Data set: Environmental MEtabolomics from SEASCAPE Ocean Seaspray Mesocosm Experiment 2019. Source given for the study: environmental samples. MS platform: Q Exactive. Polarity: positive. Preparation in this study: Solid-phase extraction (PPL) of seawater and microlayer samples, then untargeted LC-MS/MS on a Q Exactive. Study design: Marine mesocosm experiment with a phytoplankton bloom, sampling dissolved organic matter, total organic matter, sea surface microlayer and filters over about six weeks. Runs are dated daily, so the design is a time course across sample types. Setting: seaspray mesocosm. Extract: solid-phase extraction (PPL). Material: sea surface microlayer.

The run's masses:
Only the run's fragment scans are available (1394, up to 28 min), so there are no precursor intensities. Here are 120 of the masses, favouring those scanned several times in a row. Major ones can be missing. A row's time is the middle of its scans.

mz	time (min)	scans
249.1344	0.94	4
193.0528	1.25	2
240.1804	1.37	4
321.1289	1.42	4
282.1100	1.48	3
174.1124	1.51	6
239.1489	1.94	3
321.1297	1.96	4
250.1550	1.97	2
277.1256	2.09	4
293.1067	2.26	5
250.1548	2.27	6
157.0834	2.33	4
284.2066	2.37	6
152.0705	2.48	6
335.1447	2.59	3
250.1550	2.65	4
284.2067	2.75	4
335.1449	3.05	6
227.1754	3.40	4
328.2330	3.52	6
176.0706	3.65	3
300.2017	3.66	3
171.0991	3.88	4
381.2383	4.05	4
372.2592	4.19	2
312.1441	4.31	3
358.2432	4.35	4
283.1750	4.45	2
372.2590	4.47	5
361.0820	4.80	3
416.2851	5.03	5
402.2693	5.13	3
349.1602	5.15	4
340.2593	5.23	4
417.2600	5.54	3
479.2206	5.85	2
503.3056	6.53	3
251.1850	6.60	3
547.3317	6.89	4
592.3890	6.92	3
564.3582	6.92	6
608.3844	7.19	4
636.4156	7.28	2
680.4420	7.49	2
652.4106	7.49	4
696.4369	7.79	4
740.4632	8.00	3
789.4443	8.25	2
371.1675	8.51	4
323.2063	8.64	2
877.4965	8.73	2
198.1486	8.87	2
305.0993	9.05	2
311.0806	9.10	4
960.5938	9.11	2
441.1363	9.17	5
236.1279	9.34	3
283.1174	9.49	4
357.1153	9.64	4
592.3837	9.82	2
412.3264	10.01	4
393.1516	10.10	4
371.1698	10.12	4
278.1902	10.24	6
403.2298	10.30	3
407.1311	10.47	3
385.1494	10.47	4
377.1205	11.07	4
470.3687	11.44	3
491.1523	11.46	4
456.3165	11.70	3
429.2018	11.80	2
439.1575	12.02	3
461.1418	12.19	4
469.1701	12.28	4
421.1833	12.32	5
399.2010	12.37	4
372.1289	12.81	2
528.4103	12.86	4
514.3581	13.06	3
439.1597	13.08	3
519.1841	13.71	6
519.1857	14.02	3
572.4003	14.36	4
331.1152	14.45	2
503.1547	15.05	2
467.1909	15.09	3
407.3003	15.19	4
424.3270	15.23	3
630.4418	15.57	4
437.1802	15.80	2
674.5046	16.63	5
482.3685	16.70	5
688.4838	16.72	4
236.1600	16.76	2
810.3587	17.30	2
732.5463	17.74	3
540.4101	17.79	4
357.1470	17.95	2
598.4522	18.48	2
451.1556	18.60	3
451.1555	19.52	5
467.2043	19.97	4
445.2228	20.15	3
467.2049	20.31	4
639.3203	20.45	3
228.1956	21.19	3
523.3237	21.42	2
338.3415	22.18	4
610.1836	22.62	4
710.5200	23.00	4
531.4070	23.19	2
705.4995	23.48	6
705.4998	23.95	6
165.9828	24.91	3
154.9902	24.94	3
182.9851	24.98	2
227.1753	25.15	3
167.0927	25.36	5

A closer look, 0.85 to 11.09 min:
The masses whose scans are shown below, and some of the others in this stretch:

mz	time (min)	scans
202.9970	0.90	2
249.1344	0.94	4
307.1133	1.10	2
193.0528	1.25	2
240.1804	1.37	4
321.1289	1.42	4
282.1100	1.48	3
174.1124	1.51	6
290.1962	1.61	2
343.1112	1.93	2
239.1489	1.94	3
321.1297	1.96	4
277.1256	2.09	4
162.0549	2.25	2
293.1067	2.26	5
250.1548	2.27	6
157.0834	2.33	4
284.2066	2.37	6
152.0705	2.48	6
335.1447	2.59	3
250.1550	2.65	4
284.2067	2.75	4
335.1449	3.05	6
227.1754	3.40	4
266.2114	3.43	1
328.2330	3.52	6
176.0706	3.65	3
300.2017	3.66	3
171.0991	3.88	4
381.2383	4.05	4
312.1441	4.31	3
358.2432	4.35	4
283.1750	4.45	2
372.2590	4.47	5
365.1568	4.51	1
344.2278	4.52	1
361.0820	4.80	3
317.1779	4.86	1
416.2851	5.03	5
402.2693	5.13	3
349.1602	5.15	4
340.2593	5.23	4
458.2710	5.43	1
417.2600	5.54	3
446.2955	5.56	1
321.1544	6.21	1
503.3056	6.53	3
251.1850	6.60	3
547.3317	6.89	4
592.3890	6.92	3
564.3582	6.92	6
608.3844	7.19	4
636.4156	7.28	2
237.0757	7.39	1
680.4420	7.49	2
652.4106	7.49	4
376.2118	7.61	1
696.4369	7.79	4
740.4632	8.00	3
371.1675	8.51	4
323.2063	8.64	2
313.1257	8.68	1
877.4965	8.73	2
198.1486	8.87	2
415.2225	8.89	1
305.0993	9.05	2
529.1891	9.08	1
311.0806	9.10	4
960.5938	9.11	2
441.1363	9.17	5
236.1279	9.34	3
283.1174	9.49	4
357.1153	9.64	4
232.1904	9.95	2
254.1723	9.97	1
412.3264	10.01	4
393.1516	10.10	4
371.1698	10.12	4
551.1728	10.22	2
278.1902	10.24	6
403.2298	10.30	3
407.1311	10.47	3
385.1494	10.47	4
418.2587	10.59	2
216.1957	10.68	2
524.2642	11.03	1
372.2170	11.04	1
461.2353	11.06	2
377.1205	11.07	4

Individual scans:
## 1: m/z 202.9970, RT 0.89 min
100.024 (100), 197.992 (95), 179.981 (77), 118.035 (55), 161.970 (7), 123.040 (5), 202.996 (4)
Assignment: Probably not a sample metabolite as such: magnesium adduct ion, MgC4H7N2O4S+. Estimated probability 0.50.

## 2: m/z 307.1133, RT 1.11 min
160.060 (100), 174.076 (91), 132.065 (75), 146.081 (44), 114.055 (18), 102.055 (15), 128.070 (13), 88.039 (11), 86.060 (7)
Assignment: C11H19N2O8+; most likely C11H18N2O8 as [M+H]+. No structure assigned. Estimated probability 1.00.
Peak formulas, by exact mass: 86.060 = C4H8NO+; 88.039 = C3H6NO2+; 102.055 = C4H8NO2+; 114.055 = C5H8NO2+; 128.070 = C6H10NO2+; 132.065 = C5H10NO3+; 146.081 = C6H12NO3+; 160.060 = C6H10NO4+; 174.076 = C7H12NO4+
Ranked candidates for C11H18N2O8 [M+H]+: CC(C(=O)O)N(CCN(CC(=O)O)CC(=O)O)CC(=O)O (14%); COC(=O)CN(CCN(CC(=O)O)CC(=O)O)CC(=O)O (in silico) (4%); CC(CN(CC(=O)O)CC(=O)O)N(CC(=O)O)CC(=O)O (3%); none of these (79%)

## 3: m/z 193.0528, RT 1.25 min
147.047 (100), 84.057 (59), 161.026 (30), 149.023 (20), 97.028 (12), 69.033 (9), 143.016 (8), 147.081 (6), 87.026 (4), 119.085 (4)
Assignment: C7H13O4S+; most likely C7H12O4S as [M+H]+. No structure assigned. Estimated probability 0.90.
Peak formulas, by exact mass: 69.033 = C4H5O+; 87.026 = C4H7S+; 97.028 = C5H5O2+; 143.016 = C6H7O2S+; 147.047 = C6H11O2S+ (CH2O2 lost); 161.026 = C6H9O3S+ (CH4O lost)

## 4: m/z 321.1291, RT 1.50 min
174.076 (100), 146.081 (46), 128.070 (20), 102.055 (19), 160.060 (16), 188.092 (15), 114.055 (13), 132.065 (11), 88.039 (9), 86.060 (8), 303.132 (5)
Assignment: C12H21N2O8+; most likely C12H20N2O8 as [M+H]+. No structure assigned. Estimated probability 0.99. Likely class: Carboxylic acids and derivatives.
Peak formulas, by exact mass: 86.060 = C4H8NO+; 88.039 = C3H6NO2+; 102.055 = C4H8NO2+; 114.055 = C5H8NO2+; 128.070 = C6H10NO2+; 132.065 = C5H10NO3+; 146.081 = C6H12NO3+; 160.060 = C6H10NO4+; 174.076 = C7H12NO4+; 188.092 = C8H14NO4+
Ranked candidates for C12H20N2O8 [M+H]+: COC(=O)CN(CCN(CC(=O)O)CC(=O)OC)CC(=O)O (15%); CC(C(=O)O)N(CCN(CC(=O)O)C(C)C(=O)O)CC(=O)O (7%); O=C(O)CCN(CCN(CCC(=O)O)CC(=O)O)CC(=O)O (4%); none of these (74%)

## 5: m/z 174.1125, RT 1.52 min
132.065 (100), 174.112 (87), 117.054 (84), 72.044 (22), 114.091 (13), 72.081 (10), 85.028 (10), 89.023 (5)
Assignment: C8H16NO3+; most likely C8H15NO3 as [M+H]+. No structure assigned. Estimated probability 0.73.
Peak formulas, by exact mass: 72.044 = C3H6NO+; 72.081 = C4H10N+; 85.028 = C4H5O2+ (C4H11NO lost); 89.023 = C3H5O3+ (C5H11N lost); 114.091 = C6H12NO+ (C2H4O2 lost); 117.054 = C5H9O3+ (C3H7N lost); 132.065 = C5H10NO3+ (C3H6 lost); 174.112 = C8H16NO3+ (precursor)
Ranked candidates for C8H15NO3 [M+H]+: methyl 2-propan-2-yl-1,2-oxazolidine-5-carboxylate, COC(=O)C1CCN(C(C)C)O1 (17%); none of these (83%)

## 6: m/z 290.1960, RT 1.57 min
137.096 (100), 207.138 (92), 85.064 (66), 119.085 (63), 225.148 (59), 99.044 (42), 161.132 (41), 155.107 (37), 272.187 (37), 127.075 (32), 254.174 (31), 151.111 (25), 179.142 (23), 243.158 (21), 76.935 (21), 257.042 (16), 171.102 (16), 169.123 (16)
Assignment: Ion formula C14H28NO5+; adduct and structure open. Estimated probability 0.99.
Peak formulas, by exact mass: 85.064 = C5H9O+; 99.044 = C5H7O2+; 119.085 = C9H11+; 127.075 = C7H11O2+; 137.096 = C9H13O+; 151.111 = C10H15O+; 155.107 = C9H15O2+; 161.132 = C12H17+; 171.102 = C9H15O3+; 207.138 = C13H19O2+; 225.148 = C13H21O3+; 243.158 = C13H23O4+ (CH5NO lost); 254.174 = C14H24NO3+ (2 H2O lost)

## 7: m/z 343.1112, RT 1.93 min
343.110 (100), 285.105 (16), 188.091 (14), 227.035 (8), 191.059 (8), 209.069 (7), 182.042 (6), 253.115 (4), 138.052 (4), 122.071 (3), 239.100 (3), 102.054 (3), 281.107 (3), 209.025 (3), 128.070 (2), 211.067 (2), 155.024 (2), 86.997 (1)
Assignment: C12H20N2NaO8+; most likely C12H20N2O8 as [M+Na]+. No structure assigned. Estimated probability 0.91. Likely class: Carboxylic acids and derivatives.
Peak formulas, by exact mass: 102.054 = C4H8NO2+; 128.070 = C6H10NO2+; 138.052 = C5H9NNaO2+; 182.042 = C6H9NNaO4+; 188.091 = C8H14NO4+; 239.100 = C9H16N2NaO4+; 253.115 = C10H18N2NaO4+ (C2H2O4 lost); 285.105 = C10H18N2NaO6+ (C2H2O2 lost); 343.110 = C12H20N2NaO8+ (precursor)
Ranked candidates for C12H20N2O8 [M+Na]+: COC(=O)CN(CCN(CC(=O)O)CC(=O)O)CC(=O)OC (21%); O=C(O)CN(CCCCN(CC(=O)O)CC(=O)O)CC(=O)O (7%); CC(=O)OCCN(CCN(CC(=O)O)CC(=O)O)CC(=O)O (4%); none of these (68%)

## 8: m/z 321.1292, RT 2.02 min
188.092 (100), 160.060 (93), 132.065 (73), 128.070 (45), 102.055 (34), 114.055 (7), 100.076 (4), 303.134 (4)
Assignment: Appears at about the same time as scan 7, and the two masses fit one molecule, C12H20N2O8, as [M+Na]+ there and [M+H]+ here. That would make the ion C12H21N2O8+.
Peak formulas, by exact mass: 100.076 = C5H10NO+; 102.055 = C4H8NO2+; 114.055 = C5H8NO2+; 128.070 = C6H10NO2+; 132.065 = C5H10NO3+; 160.060 = C6H10NO4+; 188.092 = C8H14NO4+

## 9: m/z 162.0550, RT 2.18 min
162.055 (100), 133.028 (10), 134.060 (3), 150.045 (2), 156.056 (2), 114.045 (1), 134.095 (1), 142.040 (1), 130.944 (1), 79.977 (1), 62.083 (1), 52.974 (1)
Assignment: Ion formula C9H8NO2+; adduct and structure open. Estimated probability 0.98.
Peak formulas, by exact mass: 133.028 = C8H5O2+ (CH3N lost); 134.060 = C8H8NO+ (CO lost); 162.055 = C9H8NO2+ (precursor)
Ranked candidates: 2-(methylcarbamoyl)benzoic acid, CNC(=O)c1ccccc1C(=O)O as [M+H-H2O]+ (7%); N-Methylphthalimide, CN1C(=O)c2ccccc2C1=O as [M+H]+ (5%); Hippuric acid, O=C(O)CNC(=O)c1ccccc1 as [M+H-H2O]+ (4%); none of these (84%)

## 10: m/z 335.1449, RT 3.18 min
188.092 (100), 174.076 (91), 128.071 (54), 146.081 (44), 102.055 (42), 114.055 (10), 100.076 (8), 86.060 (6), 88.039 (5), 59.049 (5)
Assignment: C13H23N2O8+; most likely C13H22N2O8 as [M+H]+. No structure assigned. Estimated probability 0.99.
Peak formulas, by exact mass: 59.049 = C3H7O+; 86.060 = C4H8NO+; 88.039 = C3H6NO2+; 100.076 = C5H10NO+; 102.055 = C4H8NO2+; 114.055 = C5H8NO2+; 128.071 = C6H10NO2+; 146.081 = C6H12NO3+; 174.076 = C7H12NO4+; 188.092 = C8H14NO4+
Ranked candidates for C13H22N2O8 [M+H]+: COC(=O)CN(CCN(CC(=O)OC)CC(=O)OC)CC(=O)O (31%); none of these (69%)

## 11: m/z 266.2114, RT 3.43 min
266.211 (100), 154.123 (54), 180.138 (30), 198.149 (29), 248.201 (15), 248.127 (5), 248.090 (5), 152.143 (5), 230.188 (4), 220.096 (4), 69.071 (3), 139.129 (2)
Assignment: Ion formula C16H28NO2+; adduct and structure open. Estimated probability 0.99.
Peak formulas, by exact mass: 152.143 = C10H18N+; 154.123 = C9H16NO+; 180.138 = C11H18NO+ (C5H10O lost); 198.149 = C11H20NO2+ (C5H8 lost); 248.201 = C16H26NO+ (H2O lost); 266.211 = C16H28NO2+ (precursor)

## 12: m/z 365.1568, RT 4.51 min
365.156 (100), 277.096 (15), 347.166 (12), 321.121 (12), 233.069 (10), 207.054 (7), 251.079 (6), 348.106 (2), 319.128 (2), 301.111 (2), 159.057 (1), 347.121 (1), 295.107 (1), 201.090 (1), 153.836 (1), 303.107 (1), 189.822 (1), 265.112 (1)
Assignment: Ion formula C14H30KO8+; adduct and structure open. Another ion of the same compound would help confirm this.

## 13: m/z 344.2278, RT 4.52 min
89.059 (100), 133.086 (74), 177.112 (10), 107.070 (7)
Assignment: [M+NH4]+ of C14H30O8: heptaethylene glycol, OCCOCCOCCOCCOCCOCCOCCO. Estimated probability 0.96.
Peak formulas, by exact mass: 89.059 = C4H9O2+; 107.070 = C4H11O3+; 133.086 = C6H13O3+; 177.112 = C8H17O4+
Ranked candidates for C14H30O8 [M+NH4]+: heptaethylene glycol, OCCOCCOCCOCCOCCOCCOCCO (96%); none of these (4%)

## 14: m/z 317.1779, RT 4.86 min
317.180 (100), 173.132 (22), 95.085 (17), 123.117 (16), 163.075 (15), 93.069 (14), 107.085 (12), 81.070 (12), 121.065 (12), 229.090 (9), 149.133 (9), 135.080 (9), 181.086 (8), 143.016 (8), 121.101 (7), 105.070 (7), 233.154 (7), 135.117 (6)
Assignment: Candidate ion formulas, none certain: C16H29O4S+ 0.26; C19H26ClN2+ 0.15. Fragments with one fitting formula: 173.132 C13H17+, 123.117 C9H15+, 121.101 C9H13+, 107.085 C8H11+, 105.070 C8H9+, 95.085 C7H11+, 93.069 C7H9+, 81.070 C6H9+.

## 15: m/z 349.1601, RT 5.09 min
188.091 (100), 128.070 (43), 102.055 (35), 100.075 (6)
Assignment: C14H25N2O8+; most likely C14H24N2O8 as [M+H]+. No structure assigned. Estimated probability 0.98.
Peak formulas, by exact mass: 100.075 = C5H10NO+; 102.055 = C4H8NO2+; 128.070 = C6H10NO2+; 188.091 = C8H14NO4+
Ranked candidates for C14H24N2O8 [M+H]+: O=C(O)CCN(CCC(=O)O)CCN(CCC(=O)O)CCC(=O)O (30%); COC(=O)CN(CCN(CC(=O)OC)CC(=O)OC)CC(=O)OC (27%); none of these (43%)

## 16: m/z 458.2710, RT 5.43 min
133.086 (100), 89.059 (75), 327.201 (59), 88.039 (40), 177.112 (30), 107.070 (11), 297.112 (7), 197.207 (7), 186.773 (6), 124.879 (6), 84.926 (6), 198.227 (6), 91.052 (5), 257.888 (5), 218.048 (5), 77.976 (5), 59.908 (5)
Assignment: Fragments with one fitting formula: 133.086 C6H13O3+, 107.070 C4H11O3+, 89.059 C4H9O2+, 88.039 C3H6NO2+. Commonly read as 133.086 (polyethylene glycol unit), 89.059 (polyethylene glycol unit), though other structures fit.

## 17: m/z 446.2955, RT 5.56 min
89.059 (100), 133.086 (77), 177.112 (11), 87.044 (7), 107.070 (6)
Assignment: C19H44NO10+; most likely C19H40O10 as [M+NH4]+. No structure assigned. Estimated probability 0.97.
Peak formulas, by exact mass: 87.044 = C4H7O2+; 89.059 = C4H9O2+; 107.070 = C4H11O3+; 133.086 = C6H13O3+; 177.112 = C8H17O4+
Ranked candidates for C19H40O10 [M+NH4]+: CC(O)COCCOCCOCCOCCOCCOCCOCCOCCO (27%); CC(CO)OCCOCCOCCOCCOCCOCCOCCOCCO (in silico) (9%); nonaethylene glycol monomethyl ether, COCCOCCOCCOCCOCCOCCOCCOCCOCCO (7%); OCCCOCCOCCOCCOCCOCCOCCOCCOCCO (in silico) (4%); none of these (53%)

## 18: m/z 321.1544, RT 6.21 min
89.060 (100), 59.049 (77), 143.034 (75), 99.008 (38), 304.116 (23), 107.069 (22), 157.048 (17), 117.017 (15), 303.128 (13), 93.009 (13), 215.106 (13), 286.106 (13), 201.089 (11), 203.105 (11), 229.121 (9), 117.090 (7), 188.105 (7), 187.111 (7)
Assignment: C14H25O8+; most likely C14H24O8 as [M+H]+. No structure assigned. Estimated probability 0.91.
Peak formulas, by exact mass: 59.049 = C3H7O+; 89.060 = C4H9O2+; 99.008 = C4H3O3+; 107.069 = C4H11O3+; 117.017 = C4H5O4+; 117.090 = C6H13O2+; 143.034 = C6H7O4+; 187.111 = C13H15O+
Ranked candidates for C14H24O8 [M+H]+: bis[2-(2-methoxyethoxy)ethyl] (Z)-but-2-enedioate, COCCOCCOC(=O)C=CC(=O)OCCOCCOC (18%); none of these (82%)

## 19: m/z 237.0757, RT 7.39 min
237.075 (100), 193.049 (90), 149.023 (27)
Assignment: Ion formula C12H13O5+; adduct and structure open. Estimated probability 0.97.
Peak formulas, by exact mass: 149.023 = C8H5O3+ (C4H8O2 lost); 193.049 = C10H9O4+ (C2H4O lost); 237.075 = C12H13O5+ (precursor)
Ranked candidates: Bis(2-Hydroxyethyl) terephthalate, O=C(OCCO)c1ccc(C(=O)OCCO)cc1 as [M+H-H2O]+ (25%); O=C1OCCOCCOC(=O)c2ccccc21 as [M+H]+ (8%); O=C1OCCOCCOC(=O)c2cccc1c2 as [M+H]+ (7%); O=C1OCCOCCOC(=O)c2ccc1cc2 as [M+H]+ (7%); none of these (53%)

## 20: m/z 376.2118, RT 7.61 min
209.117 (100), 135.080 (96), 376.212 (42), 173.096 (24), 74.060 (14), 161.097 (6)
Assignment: Ion formula C21H30NO5+; adduct and structure open. Estimated probability 1.00.
Peak formulas, by exact mass: 74.060 = C3H8NO+; 135.080 = C9H11O+; 161.097 = C11H13O+; 173.096 = C12H13O+; 209.117 = C12H17O3+; 376.212 = C21H30NO5+ (precursor)

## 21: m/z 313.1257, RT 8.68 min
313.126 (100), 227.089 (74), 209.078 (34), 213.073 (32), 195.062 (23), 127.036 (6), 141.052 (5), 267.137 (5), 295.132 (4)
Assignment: C13H22NaO7+; most likely C13H22O7 as [M+Na]+. No structure assigned. Estimated probability 0.97.
Peak formulas, by exact mass: 127.036 = C4H8NaO3+; 141.052 = C5H10NaO3+; 195.062 = C8H12NaO4+; 209.078 = C9H14NaO4+; 213.073 = C8H14NaO5+; 227.089 = C9H16NaO5+ (C4H6O2 lost); 313.126 = C13H22NaO7+ (precursor)
Ranked candidates for C13H22O7 [M+Na]+: COC(=O)CC(C)OC(=O)CC(C)OC(=O)CC(C)O (13%); none of these (87%)

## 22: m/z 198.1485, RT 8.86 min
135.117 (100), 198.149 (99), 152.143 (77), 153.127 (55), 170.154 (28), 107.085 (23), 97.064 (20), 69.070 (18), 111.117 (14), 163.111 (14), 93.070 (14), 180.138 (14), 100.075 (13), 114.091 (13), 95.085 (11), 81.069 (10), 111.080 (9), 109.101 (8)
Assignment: Ion formula C11H20NO2+; adduct and structure open. Estimated probability 1.00.
Peak formulas, by exact mass: 69.070 = C5H9+; 81.069 = C6H9+; 93.070 = C7H9+; 95.085 = C7H11+; 97.064 = C6H9O+; 100.075 = C5H10NO+ (C6H10O lost); 107.085 = C8H11+ (C3H9NO2 lost); 109.101 = C8H13+ (C3H7NO2 lost); 111.080 = C7H11O+ (C4H9NO lost); 111.117 = C8H15+ (C3H5NO2 lost); 114.091 = C6H12NO+ (C5H8O lost); 135.117 = C10H15+ (CH5NO2 lost); 152.143 = C10H18N+ (CH2O2 lost); 153.127 = C10H17O+ (CH3NO lost); 163.111 = C11H15O+ (H2O + NH3 lost); 170.154 = C10H20NO+ (CO lost); 180.138 = C11H18NO+ (H2O lost); 198.149 = C11H20NO2+ (precursor)

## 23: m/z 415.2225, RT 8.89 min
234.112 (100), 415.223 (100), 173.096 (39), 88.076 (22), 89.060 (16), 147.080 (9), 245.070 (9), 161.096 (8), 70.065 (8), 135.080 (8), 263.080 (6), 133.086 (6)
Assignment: C23H31N2O5+; most likely C23H30N2O5 as [M+H]+. No structure assigned. Estimated probability 0.84.
Peak formulas, by exact mass: 70.065 = C4H8N+; 88.076 = C4H10NO+; 135.080 = C9H11O+; 147.080 = C10H11O+; 161.096 = C11H13O+; 173.096 = C12H13O+; 234.112 = C13H16NO3+; 415.223 = C23H31N2O5+ (precursor)

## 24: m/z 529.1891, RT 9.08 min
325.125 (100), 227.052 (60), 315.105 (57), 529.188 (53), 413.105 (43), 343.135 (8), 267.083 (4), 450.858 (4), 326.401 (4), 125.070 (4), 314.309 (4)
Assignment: C22H34NaO13+; most likely C22H34O13 as [M+Na]+. No structure assigned. Estimated probability 0.96. Likely class: Carboxylic acids and derivatives.
Peak formulas, by exact mass: 227.052 = C8H12NaO6+; 267.083 = C11H16NaO6+; 315.105 = C12H20NaO8+; 325.125 = C14H22NaO7+; 343.135 = C14H24NaO8+; 413.105 = C16H22NaO11+; 529.188 = C22H34NaO13+ (precursor)

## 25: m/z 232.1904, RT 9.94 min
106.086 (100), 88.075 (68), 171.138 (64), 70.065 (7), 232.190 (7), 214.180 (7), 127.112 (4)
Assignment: Likely N,N-bis(2-hydroxyethyl)octanamide, CCCCCCCC(=O)N(CCO)CCO (C12H25NO3, [M+H]+). Estimated probability 0.78.
Peak formulas, by exact mass: 70.065 = C4H8N+; 88.075 = C4H10NO+; 106.086 = C4H12NO2+; 127.112 = C8H15O+; 171.138 = C10H19O2+ (C2H7NO lost); 214.180 = C12H24NO2+ (H2O lost); 232.190 = C12H26NO3+ (precursor)
Ranked candidates for C12H25NO3 [M+H]+: N,N-bis(2-hydroxyethyl)octanamide, CCCCCCCC(=O)N(CCO)CCO (78%); none of these (22%)

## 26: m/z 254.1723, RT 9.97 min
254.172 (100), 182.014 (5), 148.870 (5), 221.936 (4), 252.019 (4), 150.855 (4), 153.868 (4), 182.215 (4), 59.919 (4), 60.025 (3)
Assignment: Elutes with scan 25, and together they fit one molecule, C12H25NO3, as [M+H]+ there and [M+Na]+ here. So this ion is probably C12H25NNaO3+.

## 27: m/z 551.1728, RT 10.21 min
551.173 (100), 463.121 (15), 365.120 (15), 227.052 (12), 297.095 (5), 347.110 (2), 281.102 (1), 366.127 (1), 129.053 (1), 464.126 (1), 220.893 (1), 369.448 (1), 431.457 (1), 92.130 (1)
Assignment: C24H32NaO13+; most likely C24H32O13 as [M+Na]+. No structure assigned. Estimated probability 0.93.
Peak formulas, by exact mass: 129.053 = C4H10NaO3+; 227.052 = C8H12NaO6+; 281.102 = C14H17O6+; 347.110 = C16H20NaO7+; 365.120 = C16H22NaO8+; 551.173 = C24H32NaO13+ (precursor)

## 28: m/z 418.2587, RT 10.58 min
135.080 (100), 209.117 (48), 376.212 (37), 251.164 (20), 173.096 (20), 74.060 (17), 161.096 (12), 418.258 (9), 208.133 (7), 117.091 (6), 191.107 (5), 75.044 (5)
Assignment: Ion formula C24H36NO5+; adduct and structure open. Estimated probability 1.00. Likely class: Benzene and substituted derivatives.
Peak formulas, by exact mass: 74.060 = C3H8NO+; 75.044 = C3H7O2+; 117.091 = C6H13O2+; 135.080 = C9H11O+; 161.096 = C11H13O+; 173.096 = C12H13O+; 191.107 = C12H15O2+; 208.133 = C12H18NO2+; 209.117 = C12H17O3+; 251.164 = C15H23O3+; 376.212 = C21H30NO5+ (C3H6 lost); 418.258 = C24H36NO5+ (precursor)

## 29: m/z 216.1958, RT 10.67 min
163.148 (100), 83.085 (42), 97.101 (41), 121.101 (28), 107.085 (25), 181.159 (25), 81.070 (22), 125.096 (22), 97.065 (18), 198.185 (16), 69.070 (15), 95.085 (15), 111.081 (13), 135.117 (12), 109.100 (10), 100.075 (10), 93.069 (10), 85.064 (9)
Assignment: Ion formula C12H26NO2+; adduct and structure open. Estimated probability 1.00.
Peak formulas, by exact mass: 69.070 = C5H9+; 81.070 = C6H9+; 83.085 = C6H11+; 85.064 = C5H9O+; 93.069 = C7H9+; 95.085 = C7H11+; 97.065 = C6H9O+; 97.101 = C7H13+; 100.075 = C5H10NO+; 107.085 = C8H11+; 109.100 = C8H13+; 111.081 = C7H11O+; 121.101 = C9H13+; 135.117 = C10H15+; 163.148 = C12H19+ (2 H2O + NH3 lost); 181.159 = C12H21O+ (H2O + NH3 lost); 198.185 = C12H24NO+ (H2O lost)

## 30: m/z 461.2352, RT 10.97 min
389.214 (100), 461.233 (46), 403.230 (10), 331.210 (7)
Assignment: C20H38NaO10+; most likely C20H38O10 as [M+Na]+. No structure assigned. Estimated probability 0.98. Likely class: Carboxylic acids and derivatives.
Peak formulas, by exact mass: 331.210 = C17H31O6+; 389.214 = C17H34NaO8+ (C3H4O2 lost); 403.230 = C18H36NaO8+ (C2H2O2 lost); 461.233 = C20H38NaO10+ (precursor)
Ranked candidates for C20H38O10 [M+Na]+: CC(COC(C)COC(C)COC(C)COC(C)COC(C)C(=O)O)OCC(=O)O (in silico) (12%); C=CCOCCOCCOCCOCCOCCOCCOCCOCCC(=O)O (7%); none of these (81%)

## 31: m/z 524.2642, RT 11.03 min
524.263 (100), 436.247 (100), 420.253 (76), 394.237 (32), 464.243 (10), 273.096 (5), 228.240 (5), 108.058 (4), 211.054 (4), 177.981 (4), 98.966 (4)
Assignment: Best ion formula, uncertain: C30H38NO7+. Estimated probability 0.69.
Peak formulas, by exact mass: 273.096 = C12H17O7+; 394.237 = C25H32NO3+; 420.253 = C27H34NO3+; 436.247 = C27H34NO4+ (C3H4O3 lost); 464.243 = C28H34NO5+ (C2H4O2 lost); 524.263 = C30H38NO7+ (precursor)

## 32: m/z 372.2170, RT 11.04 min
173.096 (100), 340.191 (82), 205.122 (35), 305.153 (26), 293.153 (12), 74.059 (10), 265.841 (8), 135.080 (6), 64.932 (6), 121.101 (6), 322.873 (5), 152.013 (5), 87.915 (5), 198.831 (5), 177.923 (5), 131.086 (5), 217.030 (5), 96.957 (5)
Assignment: Ion formula C22H30NO4+; adduct and structure open. Estimated probability 0.99.
Peak formulas, by exact mass: 74.059 = C3H8NO+; 121.101 = C9H13+; 131.086 = C10H11+; 135.080 = C9H11O+; 173.096 = C12H13O+; 205.122 = C13H17O2+; 293.153 = C20H21O2+; 305.153 = C21H21O2+; 340.191 = C21H26NO3+ (CH4O lost)

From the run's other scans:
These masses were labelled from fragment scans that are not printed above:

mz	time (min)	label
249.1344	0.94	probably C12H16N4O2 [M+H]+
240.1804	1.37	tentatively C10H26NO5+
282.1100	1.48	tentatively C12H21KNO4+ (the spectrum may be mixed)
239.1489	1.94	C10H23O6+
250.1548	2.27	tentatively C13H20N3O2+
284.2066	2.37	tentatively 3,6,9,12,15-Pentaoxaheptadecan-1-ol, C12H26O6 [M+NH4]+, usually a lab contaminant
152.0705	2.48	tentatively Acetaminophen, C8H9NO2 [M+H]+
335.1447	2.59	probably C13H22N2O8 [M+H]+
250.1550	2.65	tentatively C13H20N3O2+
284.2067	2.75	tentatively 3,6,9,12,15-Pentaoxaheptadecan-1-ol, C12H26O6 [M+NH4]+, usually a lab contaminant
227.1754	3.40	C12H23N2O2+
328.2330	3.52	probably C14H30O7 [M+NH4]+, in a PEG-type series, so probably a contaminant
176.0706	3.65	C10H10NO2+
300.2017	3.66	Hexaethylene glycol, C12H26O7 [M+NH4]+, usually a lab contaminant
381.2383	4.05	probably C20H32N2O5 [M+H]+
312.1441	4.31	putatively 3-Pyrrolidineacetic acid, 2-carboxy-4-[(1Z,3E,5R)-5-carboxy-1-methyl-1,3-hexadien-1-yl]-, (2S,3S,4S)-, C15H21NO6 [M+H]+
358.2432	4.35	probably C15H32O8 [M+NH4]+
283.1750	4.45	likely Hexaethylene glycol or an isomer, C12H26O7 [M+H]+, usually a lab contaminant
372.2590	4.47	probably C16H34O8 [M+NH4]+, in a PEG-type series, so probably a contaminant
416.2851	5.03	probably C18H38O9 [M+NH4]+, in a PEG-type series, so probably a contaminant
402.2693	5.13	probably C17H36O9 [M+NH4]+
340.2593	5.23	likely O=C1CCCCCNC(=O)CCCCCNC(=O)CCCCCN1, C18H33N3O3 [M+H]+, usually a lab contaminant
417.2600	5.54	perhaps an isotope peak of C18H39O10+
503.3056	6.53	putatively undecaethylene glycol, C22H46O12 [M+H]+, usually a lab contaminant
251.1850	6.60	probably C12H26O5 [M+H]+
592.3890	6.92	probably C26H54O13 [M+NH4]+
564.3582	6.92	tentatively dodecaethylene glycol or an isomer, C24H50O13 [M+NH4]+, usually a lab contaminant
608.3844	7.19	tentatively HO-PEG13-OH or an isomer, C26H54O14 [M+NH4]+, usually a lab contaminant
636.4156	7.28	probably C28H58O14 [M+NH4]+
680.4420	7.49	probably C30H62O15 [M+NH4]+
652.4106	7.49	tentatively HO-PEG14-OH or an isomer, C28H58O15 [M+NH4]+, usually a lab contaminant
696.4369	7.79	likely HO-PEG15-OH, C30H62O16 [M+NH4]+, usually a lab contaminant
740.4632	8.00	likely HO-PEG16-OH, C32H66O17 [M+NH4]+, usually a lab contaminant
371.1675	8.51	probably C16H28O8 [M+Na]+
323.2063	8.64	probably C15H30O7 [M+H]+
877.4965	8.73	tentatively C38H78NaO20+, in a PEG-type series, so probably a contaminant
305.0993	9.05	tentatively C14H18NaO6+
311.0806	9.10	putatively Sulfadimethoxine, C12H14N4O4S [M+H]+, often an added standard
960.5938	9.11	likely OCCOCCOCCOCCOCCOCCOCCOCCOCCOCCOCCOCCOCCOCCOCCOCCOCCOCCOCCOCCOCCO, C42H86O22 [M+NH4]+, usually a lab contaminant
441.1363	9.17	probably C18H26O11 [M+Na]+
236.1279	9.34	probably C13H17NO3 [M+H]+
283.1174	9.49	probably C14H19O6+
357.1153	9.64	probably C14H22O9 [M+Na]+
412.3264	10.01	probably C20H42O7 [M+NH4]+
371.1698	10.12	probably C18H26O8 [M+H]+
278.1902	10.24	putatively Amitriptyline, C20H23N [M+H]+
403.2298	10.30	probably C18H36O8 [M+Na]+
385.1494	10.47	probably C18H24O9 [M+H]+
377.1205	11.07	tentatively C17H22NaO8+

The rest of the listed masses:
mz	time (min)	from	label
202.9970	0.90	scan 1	probably a magnesium adduct ion
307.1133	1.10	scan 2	probably C11H18N2O8 [M+H]+
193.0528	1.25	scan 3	probably C7H12O4S [M+H]+
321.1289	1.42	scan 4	probably C12H20N2O8 [M+H]+
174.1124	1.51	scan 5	probably C8H15NO3 [M+H]+
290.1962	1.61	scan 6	C14H28NO5+
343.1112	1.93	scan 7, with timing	probably [M+Na]+ of the molecule that gives 321.1297 (C12H20N2O8)
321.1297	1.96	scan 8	probably C12H20N2O8 [M+H]+
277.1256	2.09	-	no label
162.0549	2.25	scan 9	C9H8NO2+
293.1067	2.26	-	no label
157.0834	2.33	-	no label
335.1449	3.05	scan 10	probably C13H22N2O8 [M+H]+
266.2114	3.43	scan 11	C16H28NO2+
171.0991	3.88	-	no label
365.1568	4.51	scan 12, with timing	probably [M+K]+ of the molecule that gives 344.2278 (heptaethylene glycol), usually a lab contaminant
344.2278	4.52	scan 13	heptaethylene glycol, C14H30O8 [M+NH4]+, usually a lab contaminant
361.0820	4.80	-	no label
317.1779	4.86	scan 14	no label
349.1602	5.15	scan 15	probably C14H24N2O8 [M+H]+
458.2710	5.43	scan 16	no label
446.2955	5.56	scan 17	probably C19H40O10 [M+NH4]+
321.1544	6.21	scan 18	probably C14H24O8 [M+H]+
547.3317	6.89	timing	probably [M+H]+ of the molecule that gives 564.3582 (tentatively dodecaethylene glycol or an isomer), usually a lab contaminant
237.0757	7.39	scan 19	C12H13O5+
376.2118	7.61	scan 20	C21H30NO5+
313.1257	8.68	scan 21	probably C13H22O7 [M+Na]+
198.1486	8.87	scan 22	C11H20NO2+
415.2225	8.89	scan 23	probably C23H30N2O5 [M+H]+
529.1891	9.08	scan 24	probably C22H34O13 [M+Na]+
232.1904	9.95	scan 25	likely N,N-bis(2-hydroxyethyl)octanamide, C12H25NO3 [M+H]+, usually a lab contaminant
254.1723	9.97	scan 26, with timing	probably [M+Na]+ of the molecule that gives 232.1904 (likely N,N-bis(2-hydroxyethyl)octanamide), usually a lab contaminant
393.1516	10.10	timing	probably [M+Na]+ of the molecule that gives 371.1698 (C18H26O8)
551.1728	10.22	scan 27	probably C24H32O13 [M+Na]+
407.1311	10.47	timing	probably [M+Na]+ of the molecule that gives 385.1494 (C18H24O9)
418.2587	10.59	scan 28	C24H36NO5+
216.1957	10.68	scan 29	C12H26NO2+
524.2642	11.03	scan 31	tentatively C30H38NO7+
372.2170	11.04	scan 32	C22H30NO4+
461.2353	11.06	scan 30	probably C20H38O10 [M+Na]+

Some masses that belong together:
- At 1.96 min, 2 masses probably come from one molecule, C12H20N2O8: 321.1297 [M+H]+ and 343.1112 [M+Na]+.
- At 4.52 min, 2 masses probably come from one molecule, heptaethylene glycol (C14H30O8), usually a lab contaminant: 344.2278 [M+NH4]+ and 365.1568 [M+K]+.
- At 6.92 min, 2 masses probably come from one molecule, tentatively dodecaethylene glycol or an isomer (C24H50O13), usually a lab contaminant: 564.3582 [M+NH4]+ and 547.3317 [M+H]+.
- At 9.95 min, 2 masses probably come from one molecule, likely N,N-bis(2-hydroxyethyl)octanamide (C12H25NO3), usually a lab contaminant: 232.1904 [M+H]+ and 254.1723 [M+Na]+.
- At 10.12 min, 2 masses probably come from one molecule, C18H26O8: 371.1698 [M+H]+ and 393.1516 [M+Na]+.
- At 10.47 min, 2 masses probably come from one molecule, C18H24O9: 385.1494 [M+H]+ and 407.1311 [M+Na]+.